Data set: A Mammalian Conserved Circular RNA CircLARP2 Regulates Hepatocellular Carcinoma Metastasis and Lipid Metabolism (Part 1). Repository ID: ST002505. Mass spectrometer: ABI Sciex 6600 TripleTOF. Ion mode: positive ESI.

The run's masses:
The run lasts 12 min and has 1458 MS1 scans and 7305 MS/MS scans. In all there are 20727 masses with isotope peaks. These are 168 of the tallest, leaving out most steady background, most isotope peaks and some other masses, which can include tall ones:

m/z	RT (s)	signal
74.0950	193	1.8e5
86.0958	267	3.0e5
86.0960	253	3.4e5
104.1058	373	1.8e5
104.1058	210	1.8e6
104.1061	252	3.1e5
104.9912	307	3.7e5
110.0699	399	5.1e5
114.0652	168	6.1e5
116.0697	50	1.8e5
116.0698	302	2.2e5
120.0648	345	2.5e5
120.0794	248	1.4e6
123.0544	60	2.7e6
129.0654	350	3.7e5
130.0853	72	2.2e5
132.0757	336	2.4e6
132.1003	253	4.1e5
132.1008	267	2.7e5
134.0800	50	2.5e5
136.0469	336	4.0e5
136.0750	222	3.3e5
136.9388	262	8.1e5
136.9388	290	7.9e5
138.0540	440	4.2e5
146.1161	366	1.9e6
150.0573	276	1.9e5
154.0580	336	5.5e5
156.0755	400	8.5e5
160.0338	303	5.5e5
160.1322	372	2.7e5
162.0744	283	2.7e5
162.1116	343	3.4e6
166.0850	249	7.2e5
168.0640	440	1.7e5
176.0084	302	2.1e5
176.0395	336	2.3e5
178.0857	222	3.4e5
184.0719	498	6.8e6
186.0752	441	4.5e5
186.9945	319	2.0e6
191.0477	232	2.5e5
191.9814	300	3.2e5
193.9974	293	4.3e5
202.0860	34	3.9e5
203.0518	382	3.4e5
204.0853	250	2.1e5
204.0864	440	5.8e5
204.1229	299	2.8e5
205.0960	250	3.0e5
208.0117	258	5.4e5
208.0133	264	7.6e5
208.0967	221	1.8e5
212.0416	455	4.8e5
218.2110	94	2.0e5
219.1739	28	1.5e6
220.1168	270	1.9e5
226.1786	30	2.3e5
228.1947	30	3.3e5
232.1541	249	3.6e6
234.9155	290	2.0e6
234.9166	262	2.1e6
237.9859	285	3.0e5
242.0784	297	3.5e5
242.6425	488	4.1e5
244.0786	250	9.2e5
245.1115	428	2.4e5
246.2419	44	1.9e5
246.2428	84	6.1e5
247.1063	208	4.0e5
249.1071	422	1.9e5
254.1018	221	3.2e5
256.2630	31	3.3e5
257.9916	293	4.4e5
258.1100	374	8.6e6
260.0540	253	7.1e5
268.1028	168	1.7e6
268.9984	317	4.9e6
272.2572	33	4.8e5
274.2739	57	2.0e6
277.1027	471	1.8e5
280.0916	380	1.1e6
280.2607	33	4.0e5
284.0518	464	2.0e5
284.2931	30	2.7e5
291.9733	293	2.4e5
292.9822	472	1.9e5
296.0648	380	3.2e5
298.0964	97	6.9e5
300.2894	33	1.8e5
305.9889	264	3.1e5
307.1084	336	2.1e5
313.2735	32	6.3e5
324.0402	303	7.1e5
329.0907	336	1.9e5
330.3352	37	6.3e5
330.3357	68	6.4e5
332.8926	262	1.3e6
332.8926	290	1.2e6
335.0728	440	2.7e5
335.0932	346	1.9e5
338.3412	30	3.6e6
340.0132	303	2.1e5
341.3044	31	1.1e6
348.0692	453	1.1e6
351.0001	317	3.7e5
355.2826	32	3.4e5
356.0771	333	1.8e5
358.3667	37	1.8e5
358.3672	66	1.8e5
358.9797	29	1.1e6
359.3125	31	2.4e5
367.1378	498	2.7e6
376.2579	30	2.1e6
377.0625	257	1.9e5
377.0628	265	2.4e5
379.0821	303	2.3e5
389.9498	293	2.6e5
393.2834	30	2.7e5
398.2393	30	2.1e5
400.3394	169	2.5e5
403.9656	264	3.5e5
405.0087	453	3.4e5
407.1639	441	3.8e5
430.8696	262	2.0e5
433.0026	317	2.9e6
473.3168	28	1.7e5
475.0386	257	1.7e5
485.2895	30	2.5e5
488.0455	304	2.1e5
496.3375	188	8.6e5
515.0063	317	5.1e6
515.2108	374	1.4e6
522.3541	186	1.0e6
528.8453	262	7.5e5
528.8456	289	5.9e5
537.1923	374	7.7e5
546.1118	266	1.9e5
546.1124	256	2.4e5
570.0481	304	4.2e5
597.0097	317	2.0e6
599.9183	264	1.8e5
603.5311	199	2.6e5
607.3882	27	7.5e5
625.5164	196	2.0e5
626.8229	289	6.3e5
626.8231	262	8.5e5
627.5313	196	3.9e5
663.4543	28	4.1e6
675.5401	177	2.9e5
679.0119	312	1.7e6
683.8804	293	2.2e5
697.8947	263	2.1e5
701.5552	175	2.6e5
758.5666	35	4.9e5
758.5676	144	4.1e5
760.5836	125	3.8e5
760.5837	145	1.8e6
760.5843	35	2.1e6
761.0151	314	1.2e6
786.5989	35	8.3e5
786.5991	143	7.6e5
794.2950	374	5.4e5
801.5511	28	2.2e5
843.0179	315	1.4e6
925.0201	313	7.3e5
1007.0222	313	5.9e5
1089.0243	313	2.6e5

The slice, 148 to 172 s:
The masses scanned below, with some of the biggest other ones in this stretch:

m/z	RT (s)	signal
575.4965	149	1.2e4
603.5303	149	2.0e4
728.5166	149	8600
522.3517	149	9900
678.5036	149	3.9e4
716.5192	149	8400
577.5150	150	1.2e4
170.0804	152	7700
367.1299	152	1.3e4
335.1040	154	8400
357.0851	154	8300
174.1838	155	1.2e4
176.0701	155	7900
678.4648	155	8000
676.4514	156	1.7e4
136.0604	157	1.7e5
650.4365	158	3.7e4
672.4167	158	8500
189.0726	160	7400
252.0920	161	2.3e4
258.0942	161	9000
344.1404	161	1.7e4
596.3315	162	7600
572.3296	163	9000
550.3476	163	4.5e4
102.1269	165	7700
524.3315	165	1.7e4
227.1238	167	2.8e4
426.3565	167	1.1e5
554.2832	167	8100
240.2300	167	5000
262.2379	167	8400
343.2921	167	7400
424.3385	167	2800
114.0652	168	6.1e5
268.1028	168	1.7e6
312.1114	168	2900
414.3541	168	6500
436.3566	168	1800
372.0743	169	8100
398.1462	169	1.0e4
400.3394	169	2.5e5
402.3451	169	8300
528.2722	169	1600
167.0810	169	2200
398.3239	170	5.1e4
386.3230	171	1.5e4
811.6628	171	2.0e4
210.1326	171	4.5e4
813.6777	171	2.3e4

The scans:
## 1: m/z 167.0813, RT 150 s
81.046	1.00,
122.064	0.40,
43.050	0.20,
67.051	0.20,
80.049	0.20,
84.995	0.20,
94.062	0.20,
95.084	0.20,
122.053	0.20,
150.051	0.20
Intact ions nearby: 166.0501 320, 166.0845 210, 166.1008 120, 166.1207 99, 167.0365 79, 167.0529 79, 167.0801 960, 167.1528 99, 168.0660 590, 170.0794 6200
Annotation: Ion formula probably C8H11N2O2+. The call may need more than this one scan.

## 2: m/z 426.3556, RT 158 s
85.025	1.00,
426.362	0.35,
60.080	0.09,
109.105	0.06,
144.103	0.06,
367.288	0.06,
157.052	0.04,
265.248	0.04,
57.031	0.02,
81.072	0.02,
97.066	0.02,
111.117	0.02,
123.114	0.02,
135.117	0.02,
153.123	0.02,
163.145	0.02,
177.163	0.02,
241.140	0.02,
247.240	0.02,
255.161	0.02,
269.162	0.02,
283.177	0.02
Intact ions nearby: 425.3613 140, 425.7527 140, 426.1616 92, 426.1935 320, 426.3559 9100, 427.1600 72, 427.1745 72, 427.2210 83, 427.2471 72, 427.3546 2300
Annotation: CAR 18:1, C25H47NO4, [M+H]+ (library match). Double-bond position and branching are not determined.
Peaks: 135.117: C10H15+; 247.240: C18H31+; 426.362: C25H48NO4+ precursor

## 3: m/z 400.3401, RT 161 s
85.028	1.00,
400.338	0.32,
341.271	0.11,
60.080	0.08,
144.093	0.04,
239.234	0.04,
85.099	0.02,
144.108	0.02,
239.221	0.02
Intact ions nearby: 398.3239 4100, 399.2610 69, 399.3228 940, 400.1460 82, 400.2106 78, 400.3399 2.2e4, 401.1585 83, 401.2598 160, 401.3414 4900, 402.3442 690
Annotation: Composition C23H46NO4+; not identified further. This scan alone may not settle the call. Confidence 0.98.
Peaks: 60.080: C3H10N+; 85.028: C4H5O2+; 400.338: C23H46NO4+ precursor

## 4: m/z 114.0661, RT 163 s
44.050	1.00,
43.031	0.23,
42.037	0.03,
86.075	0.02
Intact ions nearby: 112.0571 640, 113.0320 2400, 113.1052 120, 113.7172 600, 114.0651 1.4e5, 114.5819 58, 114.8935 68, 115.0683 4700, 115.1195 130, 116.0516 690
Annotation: Composition C4H8N3O+; not identified further. Possibly formed in the source. Confidence 1.00.
Peaks: 44.050: C2H6N+ loss of C2H2N2O

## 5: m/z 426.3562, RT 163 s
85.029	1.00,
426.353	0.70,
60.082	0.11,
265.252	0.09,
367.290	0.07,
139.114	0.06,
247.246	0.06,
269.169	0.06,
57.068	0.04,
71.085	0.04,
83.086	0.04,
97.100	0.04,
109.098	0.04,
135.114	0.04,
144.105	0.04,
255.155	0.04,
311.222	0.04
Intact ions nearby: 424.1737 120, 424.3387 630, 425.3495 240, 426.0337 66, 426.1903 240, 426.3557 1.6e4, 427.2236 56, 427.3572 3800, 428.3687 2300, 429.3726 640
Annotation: C25H47NO4, seen as [M+H]+: CAR 18:1.
Peaks: 60.082: C3H10N+; 71.085: C5H11+; 83.086: C6H11+; 85.029: C4H5O2+; 97.100: C7H13+; 265.252: C18H33O+; 311.222: C18H31O4+; 426.353: C25H48NO4+ precursor

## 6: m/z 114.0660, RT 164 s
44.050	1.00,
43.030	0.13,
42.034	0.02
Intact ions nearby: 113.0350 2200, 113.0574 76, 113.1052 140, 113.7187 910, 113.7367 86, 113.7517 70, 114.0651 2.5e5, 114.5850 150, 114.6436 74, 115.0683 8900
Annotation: Composition C4H8N3O+; not identified further. Possibly formed in the source. Confidence 1.00.
Peaks: 44.050: C2H6N+ loss of C2H2N2O

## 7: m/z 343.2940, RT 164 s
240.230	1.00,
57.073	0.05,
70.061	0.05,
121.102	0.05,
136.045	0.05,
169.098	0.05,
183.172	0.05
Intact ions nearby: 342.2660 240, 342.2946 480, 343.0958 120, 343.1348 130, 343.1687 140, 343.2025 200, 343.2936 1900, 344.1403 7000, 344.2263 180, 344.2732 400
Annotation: Composition C19H39N2O3+; not identified further. Confidence 1.00. Class: Carboxylic acids and derivatives.
Peaks: 121.102: C9H13+; 169.098: C8H13N2O2+; 240.230: C15H30NO+

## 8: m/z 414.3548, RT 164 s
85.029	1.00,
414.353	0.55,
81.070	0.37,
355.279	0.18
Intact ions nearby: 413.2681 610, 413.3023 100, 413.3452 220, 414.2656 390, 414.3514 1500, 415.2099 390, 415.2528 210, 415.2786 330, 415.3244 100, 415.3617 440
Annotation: Ion formula probably C24H48NO4+. Confidence 0.53.
Peaks: 81.070: C6H9+; 85.029: C4H5O2+; 414.353: C24H48NO4+ precursor

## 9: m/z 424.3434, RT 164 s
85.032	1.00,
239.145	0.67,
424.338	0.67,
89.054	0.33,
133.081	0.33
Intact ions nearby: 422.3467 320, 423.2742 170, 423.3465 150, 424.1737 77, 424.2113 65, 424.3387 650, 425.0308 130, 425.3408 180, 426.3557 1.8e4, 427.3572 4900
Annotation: Ion formula probably C25H46NO4+. This scan alone may not settle the call. Much of the strong signal is not assigned to this ion.

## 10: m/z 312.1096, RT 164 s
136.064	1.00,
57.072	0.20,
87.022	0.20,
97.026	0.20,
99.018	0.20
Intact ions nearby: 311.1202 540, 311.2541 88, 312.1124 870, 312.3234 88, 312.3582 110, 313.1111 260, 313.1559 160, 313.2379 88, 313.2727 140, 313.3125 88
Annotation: Low-mass fragments fit 99.018 C3H3N2O2+.

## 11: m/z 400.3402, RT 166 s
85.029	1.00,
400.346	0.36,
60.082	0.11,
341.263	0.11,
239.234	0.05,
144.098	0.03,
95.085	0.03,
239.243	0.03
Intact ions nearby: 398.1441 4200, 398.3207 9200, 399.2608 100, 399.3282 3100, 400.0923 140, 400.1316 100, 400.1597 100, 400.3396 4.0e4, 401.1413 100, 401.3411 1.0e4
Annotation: Composition C23H46NO4+; not identified further. Confidence 1.00. Class: Fatty Acyls.
Peaks: 60.082: C3H10N+; 85.029: C4H5O2+

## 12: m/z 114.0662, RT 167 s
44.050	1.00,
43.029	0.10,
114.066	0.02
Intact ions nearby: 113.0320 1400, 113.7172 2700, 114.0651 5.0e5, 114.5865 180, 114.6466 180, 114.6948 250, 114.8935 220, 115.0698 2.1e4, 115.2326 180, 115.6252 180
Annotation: Composition C4H8N3O+; not identified further. Possibly formed in the source. Confidence 1.00.
Peaks: 44.050: C2H6N+ loss of C2H2N2O; 114.066: C4H8N3O+ precursor

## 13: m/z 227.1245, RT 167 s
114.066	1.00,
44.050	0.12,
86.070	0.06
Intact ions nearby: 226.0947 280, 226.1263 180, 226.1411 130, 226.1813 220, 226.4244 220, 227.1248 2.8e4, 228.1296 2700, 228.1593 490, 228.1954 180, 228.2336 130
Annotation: Composition C8H15N6O2+; not identified further. Confidence 0.96.
Peaks: 44.050: C2H6N+; 86.070: C3H8N3+; 114.066: C4H8N3O+

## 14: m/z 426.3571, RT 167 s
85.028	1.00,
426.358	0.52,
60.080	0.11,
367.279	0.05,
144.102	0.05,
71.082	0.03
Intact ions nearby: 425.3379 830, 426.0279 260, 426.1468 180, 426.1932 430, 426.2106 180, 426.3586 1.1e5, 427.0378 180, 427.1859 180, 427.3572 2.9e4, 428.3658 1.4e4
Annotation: Composition C25H48NO4+; not identified further. Confidence 1.00. Class: Fatty Acyls.
Peaks: 60.080: C3H10N+; 85.028: C4H5O2+; 144.102: C7H14NO2+; 426.358: C25H48NO4+ precursor

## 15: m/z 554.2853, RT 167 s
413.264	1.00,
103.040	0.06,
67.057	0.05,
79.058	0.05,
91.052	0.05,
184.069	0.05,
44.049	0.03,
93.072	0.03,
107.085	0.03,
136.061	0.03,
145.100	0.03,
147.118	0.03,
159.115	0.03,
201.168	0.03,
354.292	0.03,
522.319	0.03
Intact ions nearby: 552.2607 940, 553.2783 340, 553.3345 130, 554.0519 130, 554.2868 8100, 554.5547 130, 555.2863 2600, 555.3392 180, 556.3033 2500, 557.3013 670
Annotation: Level 4: C29H34F3N7O | [M+H]+.

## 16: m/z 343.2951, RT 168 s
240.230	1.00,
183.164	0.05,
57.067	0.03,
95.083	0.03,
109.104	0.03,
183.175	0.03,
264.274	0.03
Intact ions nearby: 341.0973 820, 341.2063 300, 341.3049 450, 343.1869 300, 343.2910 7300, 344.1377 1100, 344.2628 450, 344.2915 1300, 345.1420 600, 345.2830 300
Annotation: Lauramidopropyl betaine, C19H39N2O3, [M]+, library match (level 2). SMILES CCCCCCCCCCCC(=O)NCCC[N+](C)(C)CC(=O)O The spectrum does not place double bonds or branches.
Peaks: 240.230: C15H30NO+

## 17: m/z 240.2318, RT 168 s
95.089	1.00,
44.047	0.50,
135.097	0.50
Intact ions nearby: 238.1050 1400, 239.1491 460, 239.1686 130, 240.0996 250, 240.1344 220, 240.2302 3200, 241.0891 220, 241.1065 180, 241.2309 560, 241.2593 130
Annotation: Comes out with scan 16, which has this ion among its fragments, so it may be a piece formed before the scan. Going by this scan only: Composition C15H30NO+; not identified further. Possibly formed in the source. Much of the strong signal is not assigned to this ion.

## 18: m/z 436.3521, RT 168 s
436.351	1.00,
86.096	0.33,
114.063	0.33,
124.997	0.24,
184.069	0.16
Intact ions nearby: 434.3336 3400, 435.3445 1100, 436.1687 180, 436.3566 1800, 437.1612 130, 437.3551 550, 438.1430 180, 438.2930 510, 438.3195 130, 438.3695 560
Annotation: Ion formula probably C23H51NO4P+. This scan alone may not settle the call.

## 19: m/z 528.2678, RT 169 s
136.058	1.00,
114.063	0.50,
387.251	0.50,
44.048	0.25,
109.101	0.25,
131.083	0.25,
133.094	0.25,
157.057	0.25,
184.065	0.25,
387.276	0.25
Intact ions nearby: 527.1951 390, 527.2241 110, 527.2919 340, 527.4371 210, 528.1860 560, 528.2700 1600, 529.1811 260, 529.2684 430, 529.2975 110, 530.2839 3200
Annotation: Losses from the precursor: C2H8NO4P to 387.251. Low-mass fragments fit 109.101 C8H13+.

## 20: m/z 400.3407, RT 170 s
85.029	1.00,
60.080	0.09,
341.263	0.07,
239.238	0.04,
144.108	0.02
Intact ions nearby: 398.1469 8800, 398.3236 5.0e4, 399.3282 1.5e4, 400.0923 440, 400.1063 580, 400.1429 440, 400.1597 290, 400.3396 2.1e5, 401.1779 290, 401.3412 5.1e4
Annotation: Composition C23H46NO4+; not identified further. Confidence 1.00.
Peaks: 60.080: C3H10N+; 85.029: C4H5O2+

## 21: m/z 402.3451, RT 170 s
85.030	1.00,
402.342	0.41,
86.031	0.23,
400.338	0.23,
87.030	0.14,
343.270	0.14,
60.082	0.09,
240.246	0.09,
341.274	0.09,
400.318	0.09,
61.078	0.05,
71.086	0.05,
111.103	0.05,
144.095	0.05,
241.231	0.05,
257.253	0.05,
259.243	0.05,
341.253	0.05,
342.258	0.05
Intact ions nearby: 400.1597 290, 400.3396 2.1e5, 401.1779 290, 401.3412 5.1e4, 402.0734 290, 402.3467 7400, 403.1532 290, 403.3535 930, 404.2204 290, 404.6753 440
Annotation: Losses from the precursor: C3H9N to 343.270. Low-mass fragments fit 60.082 C3H10N+.

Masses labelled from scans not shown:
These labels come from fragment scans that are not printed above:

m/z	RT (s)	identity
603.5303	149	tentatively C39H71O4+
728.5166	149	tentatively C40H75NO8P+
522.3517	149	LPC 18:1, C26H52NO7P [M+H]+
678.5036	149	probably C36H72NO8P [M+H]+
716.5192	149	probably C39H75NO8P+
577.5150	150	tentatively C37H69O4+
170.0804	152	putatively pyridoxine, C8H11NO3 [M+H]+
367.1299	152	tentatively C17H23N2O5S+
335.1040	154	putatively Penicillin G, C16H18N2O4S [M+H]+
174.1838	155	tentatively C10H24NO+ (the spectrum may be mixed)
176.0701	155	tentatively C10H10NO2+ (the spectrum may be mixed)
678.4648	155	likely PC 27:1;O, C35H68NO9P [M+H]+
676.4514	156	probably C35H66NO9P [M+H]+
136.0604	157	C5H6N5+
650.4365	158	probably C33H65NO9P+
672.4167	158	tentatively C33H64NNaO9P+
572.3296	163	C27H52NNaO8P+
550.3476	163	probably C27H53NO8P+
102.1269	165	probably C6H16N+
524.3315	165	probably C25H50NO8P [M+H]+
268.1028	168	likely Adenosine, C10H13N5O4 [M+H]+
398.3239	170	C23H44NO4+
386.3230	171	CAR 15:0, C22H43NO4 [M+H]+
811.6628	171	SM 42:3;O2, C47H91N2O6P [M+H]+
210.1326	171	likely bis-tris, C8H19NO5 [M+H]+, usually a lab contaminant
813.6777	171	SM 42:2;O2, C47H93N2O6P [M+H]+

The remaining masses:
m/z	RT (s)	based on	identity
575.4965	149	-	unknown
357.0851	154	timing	probably [M+Na]+ of the molecule that gives 335.1040 (putatively Penicillin G)
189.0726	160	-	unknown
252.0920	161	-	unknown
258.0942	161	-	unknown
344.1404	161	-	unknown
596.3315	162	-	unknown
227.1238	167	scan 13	C8H15N6O2+
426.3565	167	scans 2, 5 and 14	putatively CAR 18:1, C25H47NO4 [M+H]+
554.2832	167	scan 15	probably C29H34F3N7O [M+H]+
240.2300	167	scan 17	probably C15H30NO+ (the spectrum may be mixed)
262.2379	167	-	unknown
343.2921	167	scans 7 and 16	putatively Lauramidopropyl betaine or an isomer, C19H39N2O3 [M]+, usually a lab contaminant
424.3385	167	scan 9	tentatively C25H46NO4+ (the spectrum may be mixed)
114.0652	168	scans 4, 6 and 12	C4H8N3O+
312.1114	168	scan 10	unknown
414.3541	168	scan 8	tentatively C24H48NO4+
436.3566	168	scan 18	tentatively C23H51NO4P+
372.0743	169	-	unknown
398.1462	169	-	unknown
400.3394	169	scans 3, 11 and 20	probably C23H46NO4+
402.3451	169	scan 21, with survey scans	probably an isotope peak of 400.3394
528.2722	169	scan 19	unknown
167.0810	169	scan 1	tentatively C8H11N2O2+

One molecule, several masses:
- At 154 s, 2 masses probably come from one molecule, putatively Penicillin G (C16H18N2O4S): 335.1040 [M+H]+ and 357.0851 [M+Na]+.